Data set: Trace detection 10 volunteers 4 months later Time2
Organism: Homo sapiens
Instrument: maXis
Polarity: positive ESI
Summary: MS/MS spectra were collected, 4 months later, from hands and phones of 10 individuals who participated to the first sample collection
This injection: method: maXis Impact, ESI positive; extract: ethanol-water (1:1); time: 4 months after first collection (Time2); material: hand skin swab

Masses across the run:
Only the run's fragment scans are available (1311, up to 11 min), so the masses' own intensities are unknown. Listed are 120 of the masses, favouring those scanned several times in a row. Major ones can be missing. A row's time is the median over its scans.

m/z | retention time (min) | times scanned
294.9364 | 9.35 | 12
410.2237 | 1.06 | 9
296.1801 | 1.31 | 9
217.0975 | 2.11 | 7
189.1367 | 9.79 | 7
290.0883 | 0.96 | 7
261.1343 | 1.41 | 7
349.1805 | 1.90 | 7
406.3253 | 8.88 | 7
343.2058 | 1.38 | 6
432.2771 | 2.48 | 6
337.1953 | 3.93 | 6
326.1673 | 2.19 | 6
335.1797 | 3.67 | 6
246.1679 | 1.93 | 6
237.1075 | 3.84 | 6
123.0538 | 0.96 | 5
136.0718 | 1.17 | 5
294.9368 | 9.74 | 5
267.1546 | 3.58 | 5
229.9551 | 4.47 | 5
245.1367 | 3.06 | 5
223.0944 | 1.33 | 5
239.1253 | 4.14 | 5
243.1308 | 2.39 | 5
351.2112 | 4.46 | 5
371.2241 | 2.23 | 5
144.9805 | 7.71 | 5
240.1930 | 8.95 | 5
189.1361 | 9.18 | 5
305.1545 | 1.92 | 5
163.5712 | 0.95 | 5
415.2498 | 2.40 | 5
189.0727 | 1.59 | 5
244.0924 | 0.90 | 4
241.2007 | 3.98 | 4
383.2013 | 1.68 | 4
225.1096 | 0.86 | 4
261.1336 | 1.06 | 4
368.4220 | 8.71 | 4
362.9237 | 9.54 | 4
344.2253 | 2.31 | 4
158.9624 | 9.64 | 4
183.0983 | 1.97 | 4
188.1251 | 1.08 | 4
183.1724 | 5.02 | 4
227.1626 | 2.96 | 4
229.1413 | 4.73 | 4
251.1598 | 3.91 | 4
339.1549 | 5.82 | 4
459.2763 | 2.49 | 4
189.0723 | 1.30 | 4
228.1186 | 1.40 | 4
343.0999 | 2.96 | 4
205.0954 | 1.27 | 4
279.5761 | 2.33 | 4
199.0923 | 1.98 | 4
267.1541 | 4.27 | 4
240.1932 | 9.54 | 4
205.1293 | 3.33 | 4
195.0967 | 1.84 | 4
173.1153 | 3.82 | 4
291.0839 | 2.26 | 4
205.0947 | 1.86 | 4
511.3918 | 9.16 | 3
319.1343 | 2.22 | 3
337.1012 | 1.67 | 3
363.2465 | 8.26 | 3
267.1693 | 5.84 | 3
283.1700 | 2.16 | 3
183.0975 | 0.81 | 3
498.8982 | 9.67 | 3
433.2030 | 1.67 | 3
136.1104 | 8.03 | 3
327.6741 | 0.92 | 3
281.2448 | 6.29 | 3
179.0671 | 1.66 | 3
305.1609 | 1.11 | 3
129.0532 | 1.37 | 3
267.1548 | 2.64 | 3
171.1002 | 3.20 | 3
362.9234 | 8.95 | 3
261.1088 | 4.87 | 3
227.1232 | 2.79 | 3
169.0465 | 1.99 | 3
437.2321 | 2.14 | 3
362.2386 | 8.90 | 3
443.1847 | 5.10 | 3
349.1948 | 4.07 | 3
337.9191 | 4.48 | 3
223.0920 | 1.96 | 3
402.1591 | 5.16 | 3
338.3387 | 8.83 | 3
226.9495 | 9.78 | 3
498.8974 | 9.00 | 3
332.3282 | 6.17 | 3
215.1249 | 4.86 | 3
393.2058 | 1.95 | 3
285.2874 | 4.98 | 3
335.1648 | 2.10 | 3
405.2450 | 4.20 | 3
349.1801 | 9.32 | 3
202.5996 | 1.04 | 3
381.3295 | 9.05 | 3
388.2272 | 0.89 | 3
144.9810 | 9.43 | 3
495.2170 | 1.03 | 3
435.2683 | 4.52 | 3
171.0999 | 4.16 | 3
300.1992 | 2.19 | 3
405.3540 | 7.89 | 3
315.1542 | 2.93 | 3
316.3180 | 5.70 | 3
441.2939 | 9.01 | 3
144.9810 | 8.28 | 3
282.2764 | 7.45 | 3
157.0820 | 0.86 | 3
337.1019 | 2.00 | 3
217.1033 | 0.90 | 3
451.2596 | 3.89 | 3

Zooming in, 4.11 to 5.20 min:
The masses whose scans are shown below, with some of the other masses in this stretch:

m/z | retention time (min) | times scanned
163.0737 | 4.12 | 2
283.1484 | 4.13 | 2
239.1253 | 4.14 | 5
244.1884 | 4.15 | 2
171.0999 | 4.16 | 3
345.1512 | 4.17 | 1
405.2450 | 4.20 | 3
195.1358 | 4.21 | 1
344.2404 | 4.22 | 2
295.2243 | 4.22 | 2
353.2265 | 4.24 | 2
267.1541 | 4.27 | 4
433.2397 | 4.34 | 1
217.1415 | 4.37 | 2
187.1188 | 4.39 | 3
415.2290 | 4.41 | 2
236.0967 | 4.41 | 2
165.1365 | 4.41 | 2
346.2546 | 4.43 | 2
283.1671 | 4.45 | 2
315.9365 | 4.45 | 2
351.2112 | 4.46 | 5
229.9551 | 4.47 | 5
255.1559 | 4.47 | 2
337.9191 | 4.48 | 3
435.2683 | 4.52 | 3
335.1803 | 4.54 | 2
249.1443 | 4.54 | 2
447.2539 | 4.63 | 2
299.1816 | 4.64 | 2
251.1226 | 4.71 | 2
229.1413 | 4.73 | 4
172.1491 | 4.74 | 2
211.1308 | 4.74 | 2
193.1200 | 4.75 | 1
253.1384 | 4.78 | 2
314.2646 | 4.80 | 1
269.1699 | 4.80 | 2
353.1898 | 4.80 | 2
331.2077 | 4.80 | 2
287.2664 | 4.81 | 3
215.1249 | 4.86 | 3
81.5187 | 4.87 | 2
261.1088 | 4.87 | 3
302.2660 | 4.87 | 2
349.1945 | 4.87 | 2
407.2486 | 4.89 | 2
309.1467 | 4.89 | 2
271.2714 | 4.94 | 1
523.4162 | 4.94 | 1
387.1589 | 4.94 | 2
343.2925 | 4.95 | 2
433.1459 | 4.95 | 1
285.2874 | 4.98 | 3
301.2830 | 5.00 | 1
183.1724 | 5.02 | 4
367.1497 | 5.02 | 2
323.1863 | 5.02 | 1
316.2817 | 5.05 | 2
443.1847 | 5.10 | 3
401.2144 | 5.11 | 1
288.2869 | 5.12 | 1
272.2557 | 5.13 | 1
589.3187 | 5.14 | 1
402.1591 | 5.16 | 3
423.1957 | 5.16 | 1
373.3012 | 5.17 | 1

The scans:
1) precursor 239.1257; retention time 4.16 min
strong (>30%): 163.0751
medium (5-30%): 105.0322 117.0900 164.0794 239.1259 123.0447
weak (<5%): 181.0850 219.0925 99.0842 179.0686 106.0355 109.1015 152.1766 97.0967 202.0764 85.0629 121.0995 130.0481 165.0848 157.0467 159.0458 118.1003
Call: Likely formula C13H18O4 ([M+H]+, ion C13H19O4+). Estimated probability 0.95.
Peaks: 105.0322 = C7H5O+; 117.0900 = C6H13O2+; 123.0447 = C7H7O2+; 163.0751 = C10H11O2+; 239.1259 = C13H19O4+ (precursor)

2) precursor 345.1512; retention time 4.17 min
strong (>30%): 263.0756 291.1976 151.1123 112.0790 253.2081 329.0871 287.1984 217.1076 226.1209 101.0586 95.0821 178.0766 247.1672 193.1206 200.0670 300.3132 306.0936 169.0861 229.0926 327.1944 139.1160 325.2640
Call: Ion formula probably C16H25O8+. This scan alone may not settle the call. Some main peaks are unassigned, so the spectrum may be mixed.

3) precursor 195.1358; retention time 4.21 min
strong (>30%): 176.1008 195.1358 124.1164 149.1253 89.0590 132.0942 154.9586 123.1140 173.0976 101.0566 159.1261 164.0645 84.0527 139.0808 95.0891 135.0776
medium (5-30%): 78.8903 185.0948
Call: Ion formula probably C12H19O2+. This scan alone may not settle the call. Some main peaks are unassigned, so the spectrum may be mixed.

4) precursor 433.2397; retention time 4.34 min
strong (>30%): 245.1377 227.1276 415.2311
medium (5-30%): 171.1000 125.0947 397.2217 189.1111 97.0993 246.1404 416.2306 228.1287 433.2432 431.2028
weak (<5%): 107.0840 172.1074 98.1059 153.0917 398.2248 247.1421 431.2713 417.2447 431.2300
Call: Ion formula probably C21H37O9+.
Peaks: 97.0993 = C7H13+; 107.0840 = C8H11+; 125.0947 = C8H13O+; 171.1000 = C9H15O3+; 189.1111 = C9H17O4+; 227.1276 = C12H19O4+; 245.1377 = C12H21O5+; 397.2217 = C21H33O7+; 415.2311 = C21H35O8+; 433.2432 = C21H37O9+ (precursor)

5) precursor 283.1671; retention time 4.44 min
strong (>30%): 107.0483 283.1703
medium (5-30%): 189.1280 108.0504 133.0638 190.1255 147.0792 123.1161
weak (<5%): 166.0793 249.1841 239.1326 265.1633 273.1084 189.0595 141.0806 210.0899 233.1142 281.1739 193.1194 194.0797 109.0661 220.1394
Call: The ion is C19H23O2+. Estimated probability 1.00.
Peaks: 107.0483 = C7H7O+; 123.1161 = C9H15+; 133.0638 = C9H9O+; 147.0792 = C10H11O+; 189.1280 = C13H17O+; 283.1703 = C19H23O2+ (precursor)
Chance of each structure for C19H24O3 [M+H-H2O]+: 10% Centrolobol, Oc1ccc(CCCCC(O)CCc2ccc(O)cc2)cc1; 90% something else

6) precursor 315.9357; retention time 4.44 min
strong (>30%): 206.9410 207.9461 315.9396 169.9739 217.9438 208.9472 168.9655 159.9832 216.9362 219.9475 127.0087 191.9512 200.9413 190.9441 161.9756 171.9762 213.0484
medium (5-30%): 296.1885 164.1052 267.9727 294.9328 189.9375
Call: Reads as inorganic or metal-containing ion. This scan alone may not settle the call. Estimated probability 0.59.

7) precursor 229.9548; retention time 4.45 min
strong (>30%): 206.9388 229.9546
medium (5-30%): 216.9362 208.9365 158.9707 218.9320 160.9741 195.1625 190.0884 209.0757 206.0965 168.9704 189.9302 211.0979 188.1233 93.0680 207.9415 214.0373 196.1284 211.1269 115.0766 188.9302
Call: Reads as inorganic or metal-containing ion. This scan alone may not settle the call. Estimated probability 0.78.

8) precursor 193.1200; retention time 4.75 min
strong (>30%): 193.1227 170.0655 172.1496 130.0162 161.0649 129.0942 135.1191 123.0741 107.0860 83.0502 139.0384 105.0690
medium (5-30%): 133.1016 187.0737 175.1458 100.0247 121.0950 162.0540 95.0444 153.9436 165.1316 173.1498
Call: Ion formula probably C12H17O2+. May be an in-source fragment. Some main peaks are unassigned, so the spectrum may be mixed.

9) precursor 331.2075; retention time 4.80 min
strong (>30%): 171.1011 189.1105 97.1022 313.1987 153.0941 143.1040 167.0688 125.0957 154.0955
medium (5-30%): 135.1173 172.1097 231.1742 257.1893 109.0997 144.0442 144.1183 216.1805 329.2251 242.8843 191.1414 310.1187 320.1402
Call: Ion formula probably C17H31O6+. This scan alone may not settle the call. Some main peaks are unassigned, so the spectrum may be mixed.

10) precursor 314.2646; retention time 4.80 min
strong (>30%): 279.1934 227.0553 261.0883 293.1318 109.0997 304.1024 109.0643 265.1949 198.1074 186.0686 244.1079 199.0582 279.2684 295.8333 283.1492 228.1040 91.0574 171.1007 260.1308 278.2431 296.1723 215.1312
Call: Ion formula probably C18H36NO3+. This scan alone may not settle the call. Some main peaks are unassigned, so the spectrum may be mixed.

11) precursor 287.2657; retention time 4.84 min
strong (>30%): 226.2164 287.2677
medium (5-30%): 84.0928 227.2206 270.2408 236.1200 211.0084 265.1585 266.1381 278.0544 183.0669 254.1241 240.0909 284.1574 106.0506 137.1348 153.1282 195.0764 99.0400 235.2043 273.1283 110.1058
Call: Ion formula probably C16H35N2O2+. This scan alone may not settle the call.

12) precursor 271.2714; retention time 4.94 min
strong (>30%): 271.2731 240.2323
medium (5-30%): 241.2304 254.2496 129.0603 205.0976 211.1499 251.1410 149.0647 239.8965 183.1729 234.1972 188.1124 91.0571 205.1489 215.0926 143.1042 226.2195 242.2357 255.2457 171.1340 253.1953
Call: Ion formula probably C16H35N2O+. This scan alone may not settle the call.

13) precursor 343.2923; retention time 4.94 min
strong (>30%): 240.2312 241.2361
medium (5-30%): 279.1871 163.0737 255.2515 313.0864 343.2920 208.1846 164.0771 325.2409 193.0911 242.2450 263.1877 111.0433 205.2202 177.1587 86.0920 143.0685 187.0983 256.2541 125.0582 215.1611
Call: Ion formula probably C19H39N2O3+.

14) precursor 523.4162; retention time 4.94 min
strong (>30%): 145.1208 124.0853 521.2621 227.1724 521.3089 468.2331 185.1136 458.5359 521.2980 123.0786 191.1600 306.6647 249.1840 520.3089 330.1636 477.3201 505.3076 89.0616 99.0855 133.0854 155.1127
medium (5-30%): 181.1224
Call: Ion formula probably C28H59O8+. This spectrum alone may not be enough to confirm it. Some main peaks are unassigned, so the spectrum may be mixed.

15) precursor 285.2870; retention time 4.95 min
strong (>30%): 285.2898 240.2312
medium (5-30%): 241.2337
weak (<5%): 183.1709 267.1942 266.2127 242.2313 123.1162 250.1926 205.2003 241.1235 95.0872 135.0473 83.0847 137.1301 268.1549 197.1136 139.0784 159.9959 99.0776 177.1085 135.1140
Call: [M+H]+ of C17H36N2O; a weak lead is N-[3-(Dimethylamino)propyl]dodecanamide, CCCCCCCCCCCC(=O)NCCCN(C)C or something close to it. Estimated probability 0.57.
Peaks: 240.2312 = C15H30NO+; 285.2898 = C17H37N2O+ (precursor)

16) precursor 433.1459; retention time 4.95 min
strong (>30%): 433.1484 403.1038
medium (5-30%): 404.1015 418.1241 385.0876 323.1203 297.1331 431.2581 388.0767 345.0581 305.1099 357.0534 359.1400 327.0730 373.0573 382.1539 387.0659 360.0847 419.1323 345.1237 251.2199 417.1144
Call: Ion formula probably C22H25O9+. Estimated probability 0.86. Class: Flavonoids.
Peaks: 297.1331 = C15H21O6+; 327.0730 = C14H15O9+; 345.0581 = C17H13O8+; 385.0876 = C20H17O8+; 403.1038 = C20H19O9+; 417.1144 = C21H21O9+; 419.1323 = C21H23O9+

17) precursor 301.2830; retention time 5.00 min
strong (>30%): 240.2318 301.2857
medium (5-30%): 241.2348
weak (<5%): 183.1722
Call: [M+H]+ of C17H36N2O2; a weak lead is lauramidopropyl dimethylamine oxide, CCCCCCCCCCCC(=O)NCCC[N+](C)(C)[O-] or something close to it. Estimated probability 0.61. Class: Fatty Acyls.
Peaks: 240.2318 = C15H30NO+; 301.2857 = C17H37N2O2+ (precursor)

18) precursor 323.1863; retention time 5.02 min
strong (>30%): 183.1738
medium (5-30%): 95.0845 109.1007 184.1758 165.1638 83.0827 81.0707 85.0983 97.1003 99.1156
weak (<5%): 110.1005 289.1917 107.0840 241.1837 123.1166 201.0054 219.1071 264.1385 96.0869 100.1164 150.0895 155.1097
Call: Likely formula C15H30O5S ([M+H]+, ion C15H31O5S+). Estimated probability 0.93.
Peaks: 81.0707 = C6H9+; 95.0845 = C7H11+; 97.1003 = C7H13+; 99.1156 = C7H15+; 109.1007 = C8H13+; 165.1638 = C12H21+; 183.1738 = C12H23O+
Chance of each structure for C15H30O5S [M+H]+: 23% 3-dodecanoyloxypropane-1-sulfonic acid, CCCCCCCCCCCC(=O)OCCCS(=O)(=O)O; 77% something else

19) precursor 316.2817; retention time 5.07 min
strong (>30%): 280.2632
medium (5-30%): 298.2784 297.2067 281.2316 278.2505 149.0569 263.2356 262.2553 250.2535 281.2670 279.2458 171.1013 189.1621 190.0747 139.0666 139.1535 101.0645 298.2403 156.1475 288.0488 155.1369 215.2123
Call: Ion formula probably C18H38NO3+. This scan alone may not settle the call. Some main peaks are unassigned, so the spectrum may be mixed.

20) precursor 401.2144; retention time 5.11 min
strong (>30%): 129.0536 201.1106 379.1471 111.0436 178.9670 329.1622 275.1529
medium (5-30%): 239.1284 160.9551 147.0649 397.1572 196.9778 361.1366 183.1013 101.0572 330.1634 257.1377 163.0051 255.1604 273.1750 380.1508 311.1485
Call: Ion formula probably C20H33O8+. This scan alone may not settle the call. Estimated probability 0.73.
Peaks: 111.0436 = C6H7O2+; 129.0536 = C6H9O3+; 147.0649 = C6H11O4+; 183.1013 = C10H15O3+; 201.1106 = C10H17O4+; 239.1284 = C13H19O4+; 255.1604 = C14H23O4+; 257.1377 = C13H21O5+; 311.1485 = C16H23O6+; 329.1622 = C16H25O7+

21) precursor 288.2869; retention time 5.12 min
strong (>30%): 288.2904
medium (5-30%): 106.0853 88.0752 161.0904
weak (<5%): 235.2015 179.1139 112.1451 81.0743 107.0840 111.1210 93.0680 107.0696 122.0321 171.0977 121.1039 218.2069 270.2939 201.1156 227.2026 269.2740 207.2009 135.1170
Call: Ion formula probably C17H38NO2+. This scan alone may not settle the call.

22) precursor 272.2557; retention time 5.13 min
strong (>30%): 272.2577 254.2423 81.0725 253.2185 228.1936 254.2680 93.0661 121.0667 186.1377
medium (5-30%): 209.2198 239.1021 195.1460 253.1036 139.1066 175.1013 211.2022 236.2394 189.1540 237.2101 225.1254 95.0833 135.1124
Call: Ion formula probably C16H34NO2+. This scan alone may not settle the call. Some main peaks are unassigned, so the spectrum may be mixed.

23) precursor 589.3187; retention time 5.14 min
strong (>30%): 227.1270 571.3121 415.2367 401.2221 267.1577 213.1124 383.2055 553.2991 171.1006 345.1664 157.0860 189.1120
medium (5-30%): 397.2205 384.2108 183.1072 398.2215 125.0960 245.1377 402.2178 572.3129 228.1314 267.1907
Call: Ion formula probably C29H49O12+.
Peaks: 125.0960 = C8H13O+; 157.0860 = C8H13O3+; 171.1006 = C9H15O3+; 189.1120 = C9H17O4+; 213.1124 = C11H17O4+; 227.1270 = C12H19O4+; 245.1377 = C12H21O5+; 267.1577 = C15H23O4+; 383.2055 = C20H31O7+; 397.2205 = C21H33O7+; 415.2367 = C21H35O8+; 553.2991 = C29H45O10+; 571.3121 = C29H47O11+

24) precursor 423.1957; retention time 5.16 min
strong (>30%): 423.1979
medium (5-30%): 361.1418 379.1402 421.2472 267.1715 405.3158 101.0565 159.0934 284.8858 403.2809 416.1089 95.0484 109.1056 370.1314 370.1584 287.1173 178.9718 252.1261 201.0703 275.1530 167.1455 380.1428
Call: Ion formula probably C20H32NaO8+. This ion alone may not settle the call.

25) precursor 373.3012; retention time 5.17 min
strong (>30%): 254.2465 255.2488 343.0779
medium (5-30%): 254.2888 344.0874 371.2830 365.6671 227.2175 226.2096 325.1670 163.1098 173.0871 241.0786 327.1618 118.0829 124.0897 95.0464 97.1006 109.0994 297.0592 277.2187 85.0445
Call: The ion is C20H41N2O4+. This scan alone may not settle the call.

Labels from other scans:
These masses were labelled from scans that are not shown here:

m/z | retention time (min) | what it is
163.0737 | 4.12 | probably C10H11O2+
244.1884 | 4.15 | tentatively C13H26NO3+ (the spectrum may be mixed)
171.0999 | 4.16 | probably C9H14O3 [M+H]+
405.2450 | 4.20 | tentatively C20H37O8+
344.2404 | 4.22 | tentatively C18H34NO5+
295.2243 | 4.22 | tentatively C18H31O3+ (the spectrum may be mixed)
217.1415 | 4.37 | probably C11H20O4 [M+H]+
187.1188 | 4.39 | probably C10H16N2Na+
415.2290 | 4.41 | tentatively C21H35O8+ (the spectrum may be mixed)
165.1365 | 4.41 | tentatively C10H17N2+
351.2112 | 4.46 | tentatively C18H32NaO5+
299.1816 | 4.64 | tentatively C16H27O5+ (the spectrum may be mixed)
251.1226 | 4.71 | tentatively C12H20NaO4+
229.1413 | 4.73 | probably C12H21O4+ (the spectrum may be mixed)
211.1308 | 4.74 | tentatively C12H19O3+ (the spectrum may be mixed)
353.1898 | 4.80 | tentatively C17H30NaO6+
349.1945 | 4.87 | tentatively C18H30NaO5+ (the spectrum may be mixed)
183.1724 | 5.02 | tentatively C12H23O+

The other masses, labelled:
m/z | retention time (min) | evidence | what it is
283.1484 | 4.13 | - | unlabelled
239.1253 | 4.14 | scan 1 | probably C13H18O4 [M+H]+
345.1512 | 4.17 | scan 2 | tentatively C16H25O8+ (the spectrum may be mixed)
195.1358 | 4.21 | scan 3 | tentatively C12H19O2+ (the spectrum may be mixed)
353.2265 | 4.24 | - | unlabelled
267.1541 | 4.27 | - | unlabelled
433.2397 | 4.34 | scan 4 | tentatively C21H37O9+
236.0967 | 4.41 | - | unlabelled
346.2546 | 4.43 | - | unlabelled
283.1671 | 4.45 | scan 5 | C19H23O2+
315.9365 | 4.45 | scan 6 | probably an inorganic or metal-containing ion
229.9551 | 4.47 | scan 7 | probably an inorganic or metal-containing ion
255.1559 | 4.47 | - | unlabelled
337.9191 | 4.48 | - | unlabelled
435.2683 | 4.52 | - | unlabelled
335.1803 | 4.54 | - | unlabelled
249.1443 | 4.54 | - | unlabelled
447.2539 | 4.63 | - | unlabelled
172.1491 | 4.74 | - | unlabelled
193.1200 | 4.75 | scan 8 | tentatively C12H17O2+ (the spectrum may be mixed)
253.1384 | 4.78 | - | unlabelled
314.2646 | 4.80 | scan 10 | tentatively C18H36NO3+ (the spectrum may be mixed)
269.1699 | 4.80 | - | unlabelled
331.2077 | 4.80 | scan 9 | tentatively C17H31O6+ (the spectrum may be mixed)
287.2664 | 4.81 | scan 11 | tentatively C16H35N2O2+
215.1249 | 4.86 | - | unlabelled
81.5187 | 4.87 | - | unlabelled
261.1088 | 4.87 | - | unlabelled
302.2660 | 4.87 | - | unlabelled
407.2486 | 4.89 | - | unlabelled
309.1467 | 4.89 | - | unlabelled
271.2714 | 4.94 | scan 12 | tentatively C16H35N2O+
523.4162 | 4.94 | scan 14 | tentatively C28H59O8+ (the spectrum may be mixed)
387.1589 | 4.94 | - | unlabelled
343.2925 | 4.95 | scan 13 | tentatively C19H39N2O3+
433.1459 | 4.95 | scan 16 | tentatively C22H25O9+
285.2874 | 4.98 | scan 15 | tentatively N-[3-(Dimethylamino)propyl]dodecanamide or an isomer, C17H36N2O [M+H]+, usually a lab contaminant
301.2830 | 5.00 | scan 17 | tentatively lauramidopropyl dimethylamine oxide or an isomer, C17H36N2O2 [M+H]+, usually a lab contaminant
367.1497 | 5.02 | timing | probably [M+2Na-H]+ of the molecule that gives 323.1863 (C15H30O5S)
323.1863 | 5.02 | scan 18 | probably C15H30O5S [M+H]+
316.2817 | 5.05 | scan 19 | tentatively C18H38NO3+ (the spectrum may be mixed)
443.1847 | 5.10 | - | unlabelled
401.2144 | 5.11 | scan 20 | tentatively C20H33O8+
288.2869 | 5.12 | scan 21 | tentatively C17H38NO2+
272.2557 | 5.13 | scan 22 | tentatively C16H34NO2+ (the spectrum may be mixed)
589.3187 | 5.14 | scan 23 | tentatively C29H49O12+
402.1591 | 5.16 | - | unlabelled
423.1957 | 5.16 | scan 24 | tentatively C20H32NaO8+
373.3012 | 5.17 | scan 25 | probably C20H41N2O4+

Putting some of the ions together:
- At 5.02 min, 2 masses probably come from one molecule, C15H30O5S: 323.1863 [M+H]+ and 367.1497 [M+2Na-H]+.